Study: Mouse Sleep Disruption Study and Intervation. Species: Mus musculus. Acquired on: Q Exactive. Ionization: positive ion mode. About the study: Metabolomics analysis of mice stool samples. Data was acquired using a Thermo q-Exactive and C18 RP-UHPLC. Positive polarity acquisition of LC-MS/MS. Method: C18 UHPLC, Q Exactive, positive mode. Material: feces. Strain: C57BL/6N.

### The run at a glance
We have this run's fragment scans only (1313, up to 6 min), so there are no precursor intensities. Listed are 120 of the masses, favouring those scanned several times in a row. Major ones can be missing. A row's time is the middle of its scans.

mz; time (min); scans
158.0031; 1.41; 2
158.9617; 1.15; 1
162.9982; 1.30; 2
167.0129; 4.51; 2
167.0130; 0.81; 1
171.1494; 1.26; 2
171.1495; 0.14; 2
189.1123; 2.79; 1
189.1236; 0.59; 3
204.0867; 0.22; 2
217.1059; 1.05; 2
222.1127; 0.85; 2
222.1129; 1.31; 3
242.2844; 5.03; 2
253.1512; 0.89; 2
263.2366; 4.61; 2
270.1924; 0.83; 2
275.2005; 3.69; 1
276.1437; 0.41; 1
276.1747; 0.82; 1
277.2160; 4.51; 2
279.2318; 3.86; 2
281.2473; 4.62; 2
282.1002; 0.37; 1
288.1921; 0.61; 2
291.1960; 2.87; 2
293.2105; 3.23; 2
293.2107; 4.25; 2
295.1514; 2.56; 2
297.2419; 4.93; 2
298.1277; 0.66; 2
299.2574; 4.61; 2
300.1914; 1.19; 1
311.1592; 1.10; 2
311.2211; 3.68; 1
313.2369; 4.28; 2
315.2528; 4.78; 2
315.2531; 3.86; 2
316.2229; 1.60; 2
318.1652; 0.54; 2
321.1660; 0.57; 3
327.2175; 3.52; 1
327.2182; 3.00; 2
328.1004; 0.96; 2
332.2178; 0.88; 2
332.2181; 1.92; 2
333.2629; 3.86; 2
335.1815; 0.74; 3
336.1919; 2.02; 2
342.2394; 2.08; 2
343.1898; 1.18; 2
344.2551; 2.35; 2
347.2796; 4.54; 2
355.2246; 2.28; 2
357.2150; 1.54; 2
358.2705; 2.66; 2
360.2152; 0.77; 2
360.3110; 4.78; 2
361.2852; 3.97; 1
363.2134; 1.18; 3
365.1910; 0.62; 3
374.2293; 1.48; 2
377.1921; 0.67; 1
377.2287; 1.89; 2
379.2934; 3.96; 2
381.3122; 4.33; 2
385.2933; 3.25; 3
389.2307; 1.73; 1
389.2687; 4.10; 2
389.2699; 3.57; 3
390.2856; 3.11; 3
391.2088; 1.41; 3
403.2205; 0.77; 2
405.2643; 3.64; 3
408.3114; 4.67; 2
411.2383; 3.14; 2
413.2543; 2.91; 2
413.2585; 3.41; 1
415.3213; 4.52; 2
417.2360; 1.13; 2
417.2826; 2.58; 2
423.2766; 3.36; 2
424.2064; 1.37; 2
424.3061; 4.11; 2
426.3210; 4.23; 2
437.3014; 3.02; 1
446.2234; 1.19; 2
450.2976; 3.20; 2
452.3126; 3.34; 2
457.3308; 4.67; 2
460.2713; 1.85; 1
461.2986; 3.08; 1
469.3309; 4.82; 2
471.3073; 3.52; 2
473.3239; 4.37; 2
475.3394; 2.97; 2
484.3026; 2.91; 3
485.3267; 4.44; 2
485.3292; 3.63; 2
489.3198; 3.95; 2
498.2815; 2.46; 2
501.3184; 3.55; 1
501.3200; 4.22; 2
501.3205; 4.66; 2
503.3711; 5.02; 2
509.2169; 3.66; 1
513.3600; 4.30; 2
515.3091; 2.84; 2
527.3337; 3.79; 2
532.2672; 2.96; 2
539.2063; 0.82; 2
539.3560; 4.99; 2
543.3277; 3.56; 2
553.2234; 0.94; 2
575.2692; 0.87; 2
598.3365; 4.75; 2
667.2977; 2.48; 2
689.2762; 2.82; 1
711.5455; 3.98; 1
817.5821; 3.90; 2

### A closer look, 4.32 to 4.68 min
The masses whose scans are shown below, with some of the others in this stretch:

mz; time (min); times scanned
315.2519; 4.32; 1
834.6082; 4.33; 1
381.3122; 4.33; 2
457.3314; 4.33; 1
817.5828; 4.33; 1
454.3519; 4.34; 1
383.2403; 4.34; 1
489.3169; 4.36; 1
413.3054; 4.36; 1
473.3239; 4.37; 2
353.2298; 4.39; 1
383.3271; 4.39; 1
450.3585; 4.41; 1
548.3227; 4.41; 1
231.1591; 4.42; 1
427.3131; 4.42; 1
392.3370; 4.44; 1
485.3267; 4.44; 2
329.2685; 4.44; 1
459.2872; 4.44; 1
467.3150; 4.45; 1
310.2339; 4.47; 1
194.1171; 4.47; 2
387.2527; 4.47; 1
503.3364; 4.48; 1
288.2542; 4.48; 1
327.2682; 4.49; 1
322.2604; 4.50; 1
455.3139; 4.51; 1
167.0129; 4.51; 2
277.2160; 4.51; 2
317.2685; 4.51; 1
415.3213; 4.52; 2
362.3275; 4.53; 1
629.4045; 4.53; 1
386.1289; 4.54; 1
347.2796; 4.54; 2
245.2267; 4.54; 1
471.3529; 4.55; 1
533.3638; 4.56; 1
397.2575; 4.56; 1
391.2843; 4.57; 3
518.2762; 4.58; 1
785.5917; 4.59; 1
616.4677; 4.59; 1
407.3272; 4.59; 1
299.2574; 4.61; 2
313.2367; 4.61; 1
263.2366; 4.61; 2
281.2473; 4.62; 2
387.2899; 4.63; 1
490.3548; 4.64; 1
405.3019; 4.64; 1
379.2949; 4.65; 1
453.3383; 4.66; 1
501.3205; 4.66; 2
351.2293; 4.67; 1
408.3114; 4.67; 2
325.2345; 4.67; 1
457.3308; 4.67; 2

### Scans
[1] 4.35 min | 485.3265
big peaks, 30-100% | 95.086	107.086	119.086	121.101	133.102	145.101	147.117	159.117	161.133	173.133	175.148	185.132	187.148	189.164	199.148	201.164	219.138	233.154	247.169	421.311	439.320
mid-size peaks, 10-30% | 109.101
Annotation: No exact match. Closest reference: a known compound, C=C(C)C1CCC2(C(=O)O)CCC3(C)C(CCC4C5(C)CCC(=O)C(C)(C)C5C(O)CC43C)C12 ([M+H]+ 471.3469), shifted by +13.9793 (+O -H2). 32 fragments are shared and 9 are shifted. Likely C30H44O5, observed as [M+H]+. Suggests CH2 oxidized to a carbonyl. The formula is firmer than the structure.
Fragment ions: 421.311 = C29H41O2+ (loss of CH2O2 + H2O); 233.154 = C15H21O2+; 219.138 = C14H19O2+; 201.164 = C15H21+; 199.148 = C15H19+; 189.164 = C14H21+; 187.148 = C14H19+; 185.132 = C14H17+; 175.148 = C13H19+; 173.133 = C13H17+; 161.133 = C12H17+; 159.117 = C12H15+; 147.117 = C11H15+; 145.101 = C11H13+; 133.102 = C10H13+; 121.101 = C9H13+; 119.086 = C9H11+; 109.101 = C8H13+; 107.086 = C8H11+; 95.086 = C7H11+

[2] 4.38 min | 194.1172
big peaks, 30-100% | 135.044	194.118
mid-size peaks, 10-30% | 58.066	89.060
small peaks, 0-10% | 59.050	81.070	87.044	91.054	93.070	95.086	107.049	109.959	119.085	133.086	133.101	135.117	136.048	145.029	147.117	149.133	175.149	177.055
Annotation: Composition C11H16NO2+; not identified further.
Fragment ions: 194.118 = precursor; 135.117 = C10H15+ (loss of CHNO2); 135.044 = C8H7O2+ (loss of C3H9N); 133.101 = C10H13+ (loss of CH3NO2); 119.085 = C9H11+ (loss of C2H5NO2); 107.049 = C7H7O+ (loss of C4H9NO); 95.086 = C7H11+ (loss of C4H5NO2); 93.070 = C7H9+ (loss of C4H7NO2); 81.070 = C6H9+ (loss of C5H7NO2); 59.050 = C3H7O+ (loss of C8H9NO); 58.066 = C3H8N+ (loss of C8H8O2)
Candidates for C11H16NO2 [M]+, with the chance of each: (4-carboxyphenyl)methyl-trimethylazanium, C[N+](C)(C)Cc1ccc(C(=O)O)cc1 (15%); other (85%)

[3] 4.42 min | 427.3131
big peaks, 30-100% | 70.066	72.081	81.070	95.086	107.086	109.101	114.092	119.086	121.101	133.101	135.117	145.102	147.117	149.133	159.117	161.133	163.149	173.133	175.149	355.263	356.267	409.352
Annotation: Small ions: 173.133 C13H17+, 163.149 C12H19+, 161.133 C12H17+, 159.117 C12H15+, 149.133 C11H17+, 147.117 C11H15+, 145.102 C11H13+, 135.117 C10H15+, 133.101 C10H13+, 121.101 C9H13+, 119.086 C9H11+, 109.101 C8H13+, 107.086 C8H11+, 95.086 C7H11+, 81.070 C6H9+, 72.081 C4H10N+, 70.066 C4H8N+. Often a marker: 70.066 (proline immonium); isomers are possible. No confident formula. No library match.

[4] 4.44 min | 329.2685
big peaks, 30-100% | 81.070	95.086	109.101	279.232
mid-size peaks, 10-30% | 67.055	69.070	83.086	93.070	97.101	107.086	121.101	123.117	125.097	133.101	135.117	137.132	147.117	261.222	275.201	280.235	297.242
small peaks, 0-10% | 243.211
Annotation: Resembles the [M+H-H2O]+ spectrum of FA 18:1;O methyl ester (m/z 295.2632); the precursor differs by +H2O2. 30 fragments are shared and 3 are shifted. Ion formula C19H37O4+. The formula is firmer than the structure.
Fragment ions: 297.242 = C18H33O3+ (loss of CH4O); 279.232 = C18H31O2+; 147.117 = C11H15+; 137.132 = C10H17+ (loss of C9H20O4); 135.117 = C10H15+; 133.101 = C10H13+; 125.097 = C8H13O+; 123.117 = C9H15+; 121.101 = C9H13+; 109.101 = C8H13+; 107.086 = C8H11+; 97.101 = C7H13+; 95.086 = C7H11+; 93.070 = C7H9+; 83.086 = C6H11+; 81.070 = C6H9+; 69.070 = C5H9+; 67.055 = C5H7+

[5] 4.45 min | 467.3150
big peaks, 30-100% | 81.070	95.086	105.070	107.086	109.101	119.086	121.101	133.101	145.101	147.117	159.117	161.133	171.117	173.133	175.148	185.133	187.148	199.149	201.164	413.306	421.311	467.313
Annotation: Comes out with scan 1, and the two masses fit one molecule, C30H44O5, as [M+H]+ there and [M+H-H2O]+ here. So this ion is probably C30H43O4+.
Fragment ions: 467.313 = precursor; 421.311 = C29H41O2+ (loss of CH2O2); 201.164 = C15H21+; 199.149 = C15H19+; 187.148 = C14H19+; 185.133 = C14H17+; 175.148 = C13H19+; 173.133 = C13H17+; 171.117 = C13H15+; 161.133 = C12H17+; 159.117 = C12H15+; 147.117 = C11H15+; 145.101 = C11H13+; 133.101 = C10H13+; 121.101 = C9H13+; 119.086 = C9H11+; 109.101 = C8H13+; 107.086 = C8H11+; 105.070 = C8H9+; 95.086 = C7H11+; 81.070 = C6H9+

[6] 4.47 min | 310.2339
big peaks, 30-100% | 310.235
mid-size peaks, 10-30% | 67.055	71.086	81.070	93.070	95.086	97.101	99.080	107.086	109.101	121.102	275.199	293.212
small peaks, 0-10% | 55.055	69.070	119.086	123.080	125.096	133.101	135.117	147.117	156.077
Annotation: C16H33NNaO3+; most likely C16H33NO3 as [M+Na]+. No structure assigned. This ion alone may not settle the call.
Fragment ions: 310.235 = precursor; 147.117 = C11H15+; 135.117 = C10H15+; 133.101 = C10H13+; 125.096 = C8H13O+; 123.080 = C8H11O+; 121.102 = C9H13+; 119.086 = C9H11+; 109.101 = C8H13+; 107.086 = C8H11+; 99.080 = C6H11O+; 97.101 = C7H13+; 95.086 = C7H11+; 93.070 = C7H9+; 81.070 = C6H9+; 71.086 = C5H11+; 69.070 = C5H9+; 67.055 = C5H7+; 55.055 = C4H7+

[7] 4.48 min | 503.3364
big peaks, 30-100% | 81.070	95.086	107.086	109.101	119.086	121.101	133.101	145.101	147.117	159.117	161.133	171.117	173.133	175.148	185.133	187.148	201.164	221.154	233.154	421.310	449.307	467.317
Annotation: [M+H]+ of C30H46O6. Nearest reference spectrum ilexgeninA, C1CC(O)C(C)(C(=O)O)C2CCC3(C)C(CC=C4C5C(C(=O)O)(CCC(C)C5(C)O)CCC43C)C12C; the fit is partial, so an isomer is as likely.
Fragment ions: 467.317 = C30H43O4+ (loss of 2 H2O); 421.310 = C29H41O2+; 221.154 = C14H21O2+; 201.164 = C15H21+; 187.148 = C14H19+; 185.133 = C14H17+; 175.148 = C13H19+; 173.133 = C13H17+; 171.117 = C13H15+; 161.133 = C12H17+; 159.117 = C12H15+; 147.117 = C11H15+; 145.101 = C11H13+; 133.101 = C10H13+; 121.101 = C9H13+; 119.086 = C9H11+; 109.101 = C8H13+; 107.086 = C8H11+; 95.086 = C7H11+; 81.070 = C6H9+

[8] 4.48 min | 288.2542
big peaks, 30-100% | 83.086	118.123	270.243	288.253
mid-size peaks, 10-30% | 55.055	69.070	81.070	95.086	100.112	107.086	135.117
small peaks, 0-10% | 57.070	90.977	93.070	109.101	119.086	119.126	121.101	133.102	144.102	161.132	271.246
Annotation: Comes out with scan 6, and the two masses fit one molecule, C16H33NO3, as [M+Na]+ there and [M+H]+ here. The ion is then C16H34NO3+.
Fragment ions: 288.253 = precursor; 270.243 = C16H32NO2+ (loss of H2O); 144.102 = C7H14NO2+ (loss of C9H20O); 135.117 = C10H15+; 121.101 = C9H13+; 119.086 = C9H11+; 118.123 = C6H16NO+ (loss of C10H18O2); 109.101 = C8H13+; 107.086 = C8H11+; 100.112 = C6H14N+ (loss of C10H20O3); 95.086 = C7H11+; 93.070 = C7H9+; 83.086 = C6H11+; 81.070 = C6H9+; 69.070 = C5H9+; 55.055 = C4H7+

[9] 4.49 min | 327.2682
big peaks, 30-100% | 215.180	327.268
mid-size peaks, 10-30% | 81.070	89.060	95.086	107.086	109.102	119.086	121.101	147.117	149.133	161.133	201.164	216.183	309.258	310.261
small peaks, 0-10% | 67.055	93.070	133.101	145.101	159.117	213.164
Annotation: Composition C23H35O+; not identified further. Likely class: Steroids and steroid derivatives.
Fragment ions: 327.268 = precursor; 309.258 = C23H33+ (loss of H2O); 215.180 = C16H23+ (loss of C7H12O); 213.164 = C16H21+ (loss of C7H14O); 201.164 = C15H21+ (loss of C8H14O); 161.133 = C12H17+ (loss of C11H18O); 159.117 = C12H15+ (loss of C11H20O); 149.133 = C11H17+ (loss of C12H18O); 147.117 = C11H15+ (loss of C12H20O); 145.101 = C11H13+ (loss of C12H22O); 133.101 = C10H13+ (loss of C13H22O); 121.101 = C9H13+; 119.086 = C9H11+; 109.102 = C8H13+; 107.086 = C8H11+; 95.086 = C7H11+; 93.070 = C7H9+; 81.070 = C6H9+; 67.055 = C5H7+

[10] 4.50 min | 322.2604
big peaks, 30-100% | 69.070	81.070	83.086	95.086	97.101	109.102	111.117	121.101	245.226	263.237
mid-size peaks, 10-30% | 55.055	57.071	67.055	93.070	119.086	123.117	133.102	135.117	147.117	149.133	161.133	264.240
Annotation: Small ions: 121.101 C9H13+, 119.086 C9H11+, 111.117 C8H15+, 109.102 C8H13+, 97.101 C7H13+, 95.086 C7H11+, 93.070 C7H9+, 83.086 C6H11+, 81.070 C6H9+, 69.070 C5H9+, 67.055 C5H7+, 57.071 C4H9+, 55.055 C4H7+. No confident formula. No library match.

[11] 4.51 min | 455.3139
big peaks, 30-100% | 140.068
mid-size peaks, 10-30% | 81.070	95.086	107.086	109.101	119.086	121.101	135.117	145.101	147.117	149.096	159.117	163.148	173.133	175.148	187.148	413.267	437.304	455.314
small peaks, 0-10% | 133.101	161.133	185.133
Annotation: Composition C29H43O4+; not identified further.
Fragment ions: 455.314 = precursor; 437.304 = C29H41O3+ (loss of H2O); 413.267 = C26H37O4+ (loss of C3H6); 187.148 = C14H19+; 185.133 = C14H17+; 175.148 = C13H19+; 173.133 = C13H17+; 163.148 = C12H19+; 161.133 = C12H17+; 159.117 = C12H15+; 149.096 = C10H13O+; 147.117 = C11H15+; 145.101 = C11H13+; 135.117 = C10H15+; 133.101 = C10H13+; 121.101 = C9H13+; 119.086 = C9H11+; 109.101 = C8H13+; 107.086 = C8H11+; 95.086 = C7H11+; 81.070 = C6H9+

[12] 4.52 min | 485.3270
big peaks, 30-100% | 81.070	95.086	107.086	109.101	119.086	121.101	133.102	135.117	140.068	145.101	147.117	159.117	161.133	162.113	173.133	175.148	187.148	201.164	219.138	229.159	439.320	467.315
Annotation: Appears at about the same time as scan 7, and together they fit one molecule, C30H46O6, as [M+H]+ there and [M+H-H2O]+ here. That would make the ion C30H45O5+.
Fragment ions: 467.315 = C30H43O4+ (loss of H2O); 439.320 = C29H43O3+ (loss of CH2O2); 229.159 = C16H21O+; 219.138 = C14H19O2+; 201.164 = C15H21+; 187.148 = C14H19+; 175.148 = C13H19+; 173.133 = C13H17+; 161.133 = C12H17+; 159.117 = C12H15+; 147.117 = C11H15+; 145.101 = C11H13+; 135.117 = C10H15+; 133.102 = C10H13+; 121.101 = C9H13+; 119.086 = C9H11+; 109.101 = C8H13+; 107.086 = C8H11+; 95.086 = C7H11+; 81.070 = C6H9+

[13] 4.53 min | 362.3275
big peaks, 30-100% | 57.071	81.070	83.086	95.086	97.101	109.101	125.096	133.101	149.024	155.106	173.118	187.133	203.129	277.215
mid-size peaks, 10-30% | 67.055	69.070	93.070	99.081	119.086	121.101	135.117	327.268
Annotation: C20H44NO4+; most likely C20H40O4 as [M+NH4]+. No structure assigned. This scan alone may not settle the call.
Fragment ions: 187.133 = C10H19O3+; 173.118 = C9H17O3+; 155.106 = C9H15O2+; 135.117 = C10H15+; 133.101 = C10H13+; 125.096 = C8H13O+; 121.101 = C9H13+; 119.086 = C9H11+; 109.101 = C8H13+; 99.081 = C6H11O+; 97.101 = C7H13+; 95.086 = C7H11+; 93.070 = C7H9+; 83.086 = C6H11+; 81.070 = C6H9+; 69.070 = C5H9+; 67.055 = C5H7+; 57.071 = C4H9+

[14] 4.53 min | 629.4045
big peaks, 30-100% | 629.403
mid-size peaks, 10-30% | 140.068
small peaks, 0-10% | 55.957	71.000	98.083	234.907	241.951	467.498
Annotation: Tentative composition C35H58NaO8+. This ion alone may not settle the call.

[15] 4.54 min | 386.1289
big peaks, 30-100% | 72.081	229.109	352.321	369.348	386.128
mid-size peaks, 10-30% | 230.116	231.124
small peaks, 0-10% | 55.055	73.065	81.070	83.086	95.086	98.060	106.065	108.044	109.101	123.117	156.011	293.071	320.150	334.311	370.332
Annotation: Tentative composition C18H20N5O3S+.

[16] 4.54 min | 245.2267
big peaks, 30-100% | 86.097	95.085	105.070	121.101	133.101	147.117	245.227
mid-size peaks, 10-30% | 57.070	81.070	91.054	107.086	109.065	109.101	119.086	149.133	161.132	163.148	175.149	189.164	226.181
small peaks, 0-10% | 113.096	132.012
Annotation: Mass differences fit C4H8 to 189.164. Small ions: 163.148 C12H19+, 161.132 C12H17+, 149.133 C11H17+, 147.117 C11H15+, 133.101 C10H13+, 121.101 C9H13+, 119.086 C9H11+, 109.101 C8H13+, 107.086 C8H11+, 105.070 C8H9+, 95.085 C7H11+, 91.054 C7H7+, 81.070 C6H9+, 57.070 C4H9+. Often a marker: 91.054 (benzyl or tropylium); isomers are possible. No confident formula. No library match.

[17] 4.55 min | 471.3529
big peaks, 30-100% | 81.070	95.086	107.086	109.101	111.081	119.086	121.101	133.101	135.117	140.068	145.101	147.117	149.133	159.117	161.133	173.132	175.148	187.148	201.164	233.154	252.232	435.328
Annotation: Small ions: 173.132 C13H17+, 161.133 C12H17+, 159.117 C12H15+, 149.133 C11H17+, 147.117 C11H15+, 145.101 C11H13+, 135.117 C10H15+, 133.101 C10H13+, 121.101 C9H13+, 119.086 C9H11+, 109.101 C8H13+, 107.086 C8H11+, 95.086 C7H11+, 81.070 C6H9+. Ranked ion formulas (unconfirmed): C24H47N4O5+, score 0.09. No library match.

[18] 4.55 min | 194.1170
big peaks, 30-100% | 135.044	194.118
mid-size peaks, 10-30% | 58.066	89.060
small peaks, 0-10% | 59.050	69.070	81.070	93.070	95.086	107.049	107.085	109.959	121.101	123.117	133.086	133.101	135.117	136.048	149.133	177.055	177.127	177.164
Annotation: Composition C11H16NO2+; not identified further.
Fragment ions: 194.118 = precursor; 135.117 = C10H15+ (loss of CHNO2); 135.044 = C8H7O2+ (loss of C3H9N); 133.101 = C10H13+ (loss of CH3NO2); 123.117 = C9H15+ (loss of C2HNO2); 121.101 = C9H13+ (loss of C2H3NO2); 107.085 = C8H11+ (loss of C3H5NO2); 107.049 = C7H7O+ (loss of C4H9NO); 95.086 = C7H11+ (loss of C4H5NO2); 93.070 = C7H9+ (loss of C4H7NO2); 81.070 = C6H9+ (loss of C5H7NO2); 69.070 = C5H9+ (loss of C6H7NO2); 59.050 = C3H7O+ (loss of C8H9NO); 58.066 = C3H8N+ (loss of C8H8O2)
Candidates for C11H16NO2 [M]+, with the chance of each: (4-carboxyphenyl)methyl-trimethylazanium, C[N+](C)(C)Cc1ccc(C(=O)O)cc1 (15%); other (85%)

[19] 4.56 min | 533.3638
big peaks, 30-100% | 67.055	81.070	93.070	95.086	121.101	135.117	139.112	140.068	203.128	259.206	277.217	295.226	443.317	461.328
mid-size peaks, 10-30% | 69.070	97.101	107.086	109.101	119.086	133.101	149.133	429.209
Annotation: Small ions: 149.133 C11H17+, 135.117 C10H15+, 133.101 C10H13+, 121.101 C9H13+, 119.086 C9H11+, 109.101 C8H13+, 107.086 C8H11+, 97.101 C7H13+, 95.086 C7H11+, 93.070 C7H9+, 81.070 C6H9+, 69.070 C5H9+, 67.055 C5H7+. Ranked ion formulas (unconfirmed): C35H49O4+, score 0.41. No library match.

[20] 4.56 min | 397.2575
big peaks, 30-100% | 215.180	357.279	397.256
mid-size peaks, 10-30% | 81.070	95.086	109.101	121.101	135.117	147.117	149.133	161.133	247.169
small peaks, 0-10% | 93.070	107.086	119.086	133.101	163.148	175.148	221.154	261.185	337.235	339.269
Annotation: Small ions: 163.148 C12H19+, 161.133 C12H17+, 149.133 C11H17+, 147.117 C11H15+, 135.117 C10H15+, 133.101 C10H13+, 121.101 C9H13+, 119.086 C9H11+, 109.101 C8H13+, 107.086 C8H11+, 95.086 C7H11+, 93.070 C7H9+, 81.070 C6H9+. No confident formula. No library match.

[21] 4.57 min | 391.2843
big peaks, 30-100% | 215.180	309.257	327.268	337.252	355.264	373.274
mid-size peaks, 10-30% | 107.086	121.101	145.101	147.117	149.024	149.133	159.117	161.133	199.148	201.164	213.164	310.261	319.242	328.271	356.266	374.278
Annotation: [M+H]+, C24H38O4, CC(CCC(=O)O)C1CCC2C3CCC4CC(O)CCC4(C)C3CC(=O)C12C, 12-Ketolithocholic acid [level 2].
Fragment ions: 373.274 = C24H37O3+ (loss of H2O); 355.264 = C24H35O2+ (loss of 2 H2O); 337.252 = C24H33O+ (loss of 3 H2O); 327.268 = C23H35O+ (loss of CH2O2 + H2O); 319.242 = C24H31+; 309.257 = C23H33+; 215.180 = C16H23+ (loss of C8H16O4); 213.164 = C16H21+ (loss of C8H18O4); 201.164 = C15H21+ (loss of C9H18O4); 199.148 = C15H19+ (loss of C9H20O4); 161.133 = C12H17+; 159.117 = C12H15+; 149.133 = C11H17+; 147.117 = C11H15+; 145.101 = C11H13+; 121.101 = C9H13+; 107.086 = C8H11+

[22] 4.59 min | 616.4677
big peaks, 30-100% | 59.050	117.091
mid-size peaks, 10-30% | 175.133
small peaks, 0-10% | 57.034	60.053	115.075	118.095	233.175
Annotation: Likely PPG (10), CC(O)COC(C)COC(C)COC(C)COC(C)COC(C)COC(C)COC(C)COC(C)COC(C)CO (C30H62O11, [M+NH4]+). Likely class: Organooxygen compounds.
Fragment ions: 175.133 = C9H19O3+; 117.091 = C6H13O2+; 115.075 = C6H11O2+; 59.050 = C3H7O+; 57.034 = C3H5O+
Candidates for C30H62O11 [M+NH4]+, with the chance of each: PPG (10), CC(O)COC(C)COC(C)COC(C)COC(C)COC(C)COC(C)COC(C)COC(C)COC(C)CO (81%); CC(O)COC(C)COC(C)COC(C)COC(C)COCC(C)OCC(C)OCC(C)OCC(C)OCC(C)O (6%); other (13%)

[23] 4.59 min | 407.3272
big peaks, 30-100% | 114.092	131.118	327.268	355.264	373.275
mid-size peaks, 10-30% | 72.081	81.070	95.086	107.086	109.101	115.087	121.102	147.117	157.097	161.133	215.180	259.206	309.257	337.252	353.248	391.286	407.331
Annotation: Tentative composition C24H43N2O3+. This scan alone may not settle the call.
Fragment ions: 407.331 = precursor; 327.268 = C23H35O+; 309.257 = C23H33+; 259.206 = C18H27O+ (loss of C6H16N2O2); 215.180 = C16H23+ (loss of C8H20N2O3); 161.133 = C12H17+; 157.097 = C7H13N2O2+; 147.117 = C11H15+; 131.118 = C6H15N2O+; 121.102 = C9H13+; 115.087 = C5H11N2O+; 114.092 = C6H12NO+; 109.101 = C8H13+; 107.086 = C8H11+; 95.086 = C7H11+; 81.070 = C6H9+; 72.081 = C4H10N+

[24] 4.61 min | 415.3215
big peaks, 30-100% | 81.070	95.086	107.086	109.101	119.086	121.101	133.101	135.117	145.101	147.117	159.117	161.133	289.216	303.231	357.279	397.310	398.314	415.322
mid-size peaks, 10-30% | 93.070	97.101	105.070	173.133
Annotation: Composition C27H43O3+; not identified further. Likely class: Steroids and steroid derivatives.
Fragment ions: 415.322 = precursor; 397.310 = C27H41O2+ (loss of H2O); 357.279 = C24H37O2+ (loss of C3H6O); 303.231 = C20H31O2+ (loss of C7H12O); 289.216 = C19H29O2+ (loss of C8H14O); 173.133 = C13H17+; 161.133 = C12H17+; 159.117 = C12H15+; 147.117 = C11H15+; 145.101 = C11H13+; 135.117 = C10H15+; 133.101 = C10H13+; 121.101 = C9H13+; 119.086 = C9H11+; 109.101 = C8H13+; 107.086 = C8H11+; 105.070 = C8H9+; 97.101 = C7H13+; 95.086 = C7H11+; 93.070 = C7H9+; 81.070 = C6H9+

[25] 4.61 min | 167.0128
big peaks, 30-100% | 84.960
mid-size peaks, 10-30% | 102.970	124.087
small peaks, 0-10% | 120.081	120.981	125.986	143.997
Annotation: Reads as calcium adduct ion (CaC5H7N2O2+).

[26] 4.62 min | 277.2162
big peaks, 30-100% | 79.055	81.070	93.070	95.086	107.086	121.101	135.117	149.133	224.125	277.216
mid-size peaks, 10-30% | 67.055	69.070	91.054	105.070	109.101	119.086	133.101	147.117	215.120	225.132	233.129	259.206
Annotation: Composition C18H29O2+; not identified further.
Fragment ions: 277.216 = precursor; 259.206 = C18H27O+ (loss of H2O); 149.133 = C11H17+ (loss of C7H12O2); 147.117 = C11H15+ (loss of C7H14O2); 135.117 = C10H15+ (loss of C8H14O2); 133.101 = C10H13+ (loss of C8H16O2); 121.101 = C9H13+ (loss of C9H16O2); 119.086 = C9H11+ (loss of C9H18O2); 109.101 = C8H13+ (loss of C10H16O2); 107.086 = C8H11+ (loss of C10H18O2); 105.070 = C8H9+ (loss of C10H20O2); 95.086 = C7H11+ (loss of C11H18O2); 93.070 = C7H9+ (loss of C11H20O2); 91.054 = C7H7+ (loss of C11H22O2); 81.070 = C6H9+ (loss of C12H20O2); 79.055 = C6H7+ (loss of C12H22O2); 69.070 = C5H9+; 67.055 = C5H7+

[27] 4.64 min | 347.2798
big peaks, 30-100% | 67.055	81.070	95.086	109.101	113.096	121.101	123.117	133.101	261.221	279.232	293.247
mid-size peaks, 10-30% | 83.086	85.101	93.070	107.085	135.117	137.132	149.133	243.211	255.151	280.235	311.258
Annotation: C19H39O5+; most likely C19H38O5 as [M+H]+. No structure assigned. Likely class: Fatty Acyls.
Fragment ions: 311.258 = C19H35O3+ (loss of 2 H2O); 293.247 = C19H33O2+ (loss of 3 H2O); 279.232 = C18H31O2+; 261.221 = C18H29O+; 243.211 = C18H27+; 149.133 = C11H17+; 137.132 = C10H17+; 135.117 = C10H15+; 133.101 = C10H13+; 123.117 = C9H15+; 121.101 = C9H13+; 113.096 = C7H13O+; 109.101 = C8H13+; 107.085 = C8H11+; 95.086 = C7H11+; 93.070 = C7H9+; 85.101 = C6H13+; 83.086 = C6H11+; 81.070 = C6H9+; 67.055 = C5H7+

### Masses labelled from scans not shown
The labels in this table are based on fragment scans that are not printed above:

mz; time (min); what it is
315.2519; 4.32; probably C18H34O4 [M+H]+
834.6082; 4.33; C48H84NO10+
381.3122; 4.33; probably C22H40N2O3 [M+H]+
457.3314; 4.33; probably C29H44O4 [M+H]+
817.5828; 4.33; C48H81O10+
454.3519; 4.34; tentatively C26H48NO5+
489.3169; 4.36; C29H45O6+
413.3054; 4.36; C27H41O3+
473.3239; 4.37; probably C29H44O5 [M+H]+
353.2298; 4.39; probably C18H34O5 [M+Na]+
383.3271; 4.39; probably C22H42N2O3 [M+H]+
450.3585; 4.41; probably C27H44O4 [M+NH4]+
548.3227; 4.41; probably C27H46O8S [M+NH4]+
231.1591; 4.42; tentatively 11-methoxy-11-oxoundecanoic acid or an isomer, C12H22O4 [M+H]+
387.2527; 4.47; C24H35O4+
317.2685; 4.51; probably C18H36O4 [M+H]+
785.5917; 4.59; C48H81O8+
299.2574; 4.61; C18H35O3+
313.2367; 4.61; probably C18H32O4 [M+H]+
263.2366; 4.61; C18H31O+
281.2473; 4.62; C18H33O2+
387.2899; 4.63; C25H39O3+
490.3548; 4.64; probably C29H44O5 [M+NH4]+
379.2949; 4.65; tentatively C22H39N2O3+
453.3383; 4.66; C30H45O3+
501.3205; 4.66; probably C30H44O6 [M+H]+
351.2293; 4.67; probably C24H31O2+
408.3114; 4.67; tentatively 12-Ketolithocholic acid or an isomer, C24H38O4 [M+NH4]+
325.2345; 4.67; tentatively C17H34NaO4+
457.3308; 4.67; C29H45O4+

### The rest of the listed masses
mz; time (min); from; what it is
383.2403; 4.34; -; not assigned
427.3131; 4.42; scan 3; not assigned
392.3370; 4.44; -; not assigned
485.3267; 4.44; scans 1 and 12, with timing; probably [M+H-H2O]+ of the molecule that gives 503.3364 (tentatively ilexgeninA or an isomer)
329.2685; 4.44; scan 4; C19H37O4+
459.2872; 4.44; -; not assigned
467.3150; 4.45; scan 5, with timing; probably [M+H-2H2O]+ of the molecule that gives 503.3364 (tentatively ilexgeninA or an isomer)
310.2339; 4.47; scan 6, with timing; probably [M+Na]+ of the molecule that gives 288.2542 (C16H33NO3)
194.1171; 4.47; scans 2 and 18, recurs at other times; C11H16NO2+ (perhaps background, or a peak's tail)
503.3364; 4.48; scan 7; tentatively ilexgeninA or an isomer, C30H46O6 [M+H]+
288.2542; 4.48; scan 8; probably C16H33NO3 [M+H]+
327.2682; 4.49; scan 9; C23H35O+
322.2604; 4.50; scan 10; not assigned
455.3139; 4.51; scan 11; C29H43O4+
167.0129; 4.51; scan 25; probably a calcium adduct ion
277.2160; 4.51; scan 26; C18H29O2+
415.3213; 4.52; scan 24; C27H43O3+
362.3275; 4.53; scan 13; probably C20H40O4 [M+NH4]+
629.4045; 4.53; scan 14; tentatively C35H58NaO8+
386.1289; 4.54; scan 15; tentatively C18H20N5O3S+
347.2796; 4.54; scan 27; probably C19H38O5 [M+H]+
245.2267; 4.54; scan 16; not assigned
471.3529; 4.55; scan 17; not assigned
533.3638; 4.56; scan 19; not assigned
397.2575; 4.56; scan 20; not assigned
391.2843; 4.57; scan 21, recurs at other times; putatively 12-Ketolithocholic acid, C24H38O4 [M+H]+ (perhaps background, or a peak's tail)
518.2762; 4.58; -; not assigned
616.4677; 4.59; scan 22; likely PPG (10), C30H62O11 [M+NH4]+, usually a lab contaminant
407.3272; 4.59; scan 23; tentatively C24H43N2O3+
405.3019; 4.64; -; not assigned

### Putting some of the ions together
- At 4.48 min, 3 masses probably come from one molecule, tentatively ilexgeninA or an isomer (C30H46O6): 503.3364 [M+H]+, 485.3267 [M+H-H2O]+ and 467.3150 [M+H-2H2O]+.
- At 4.48 min, 2 masses probably come from one molecule, C16H33NO3: 288.2542 [M+H]+ and 310.2339 [M+Na]+.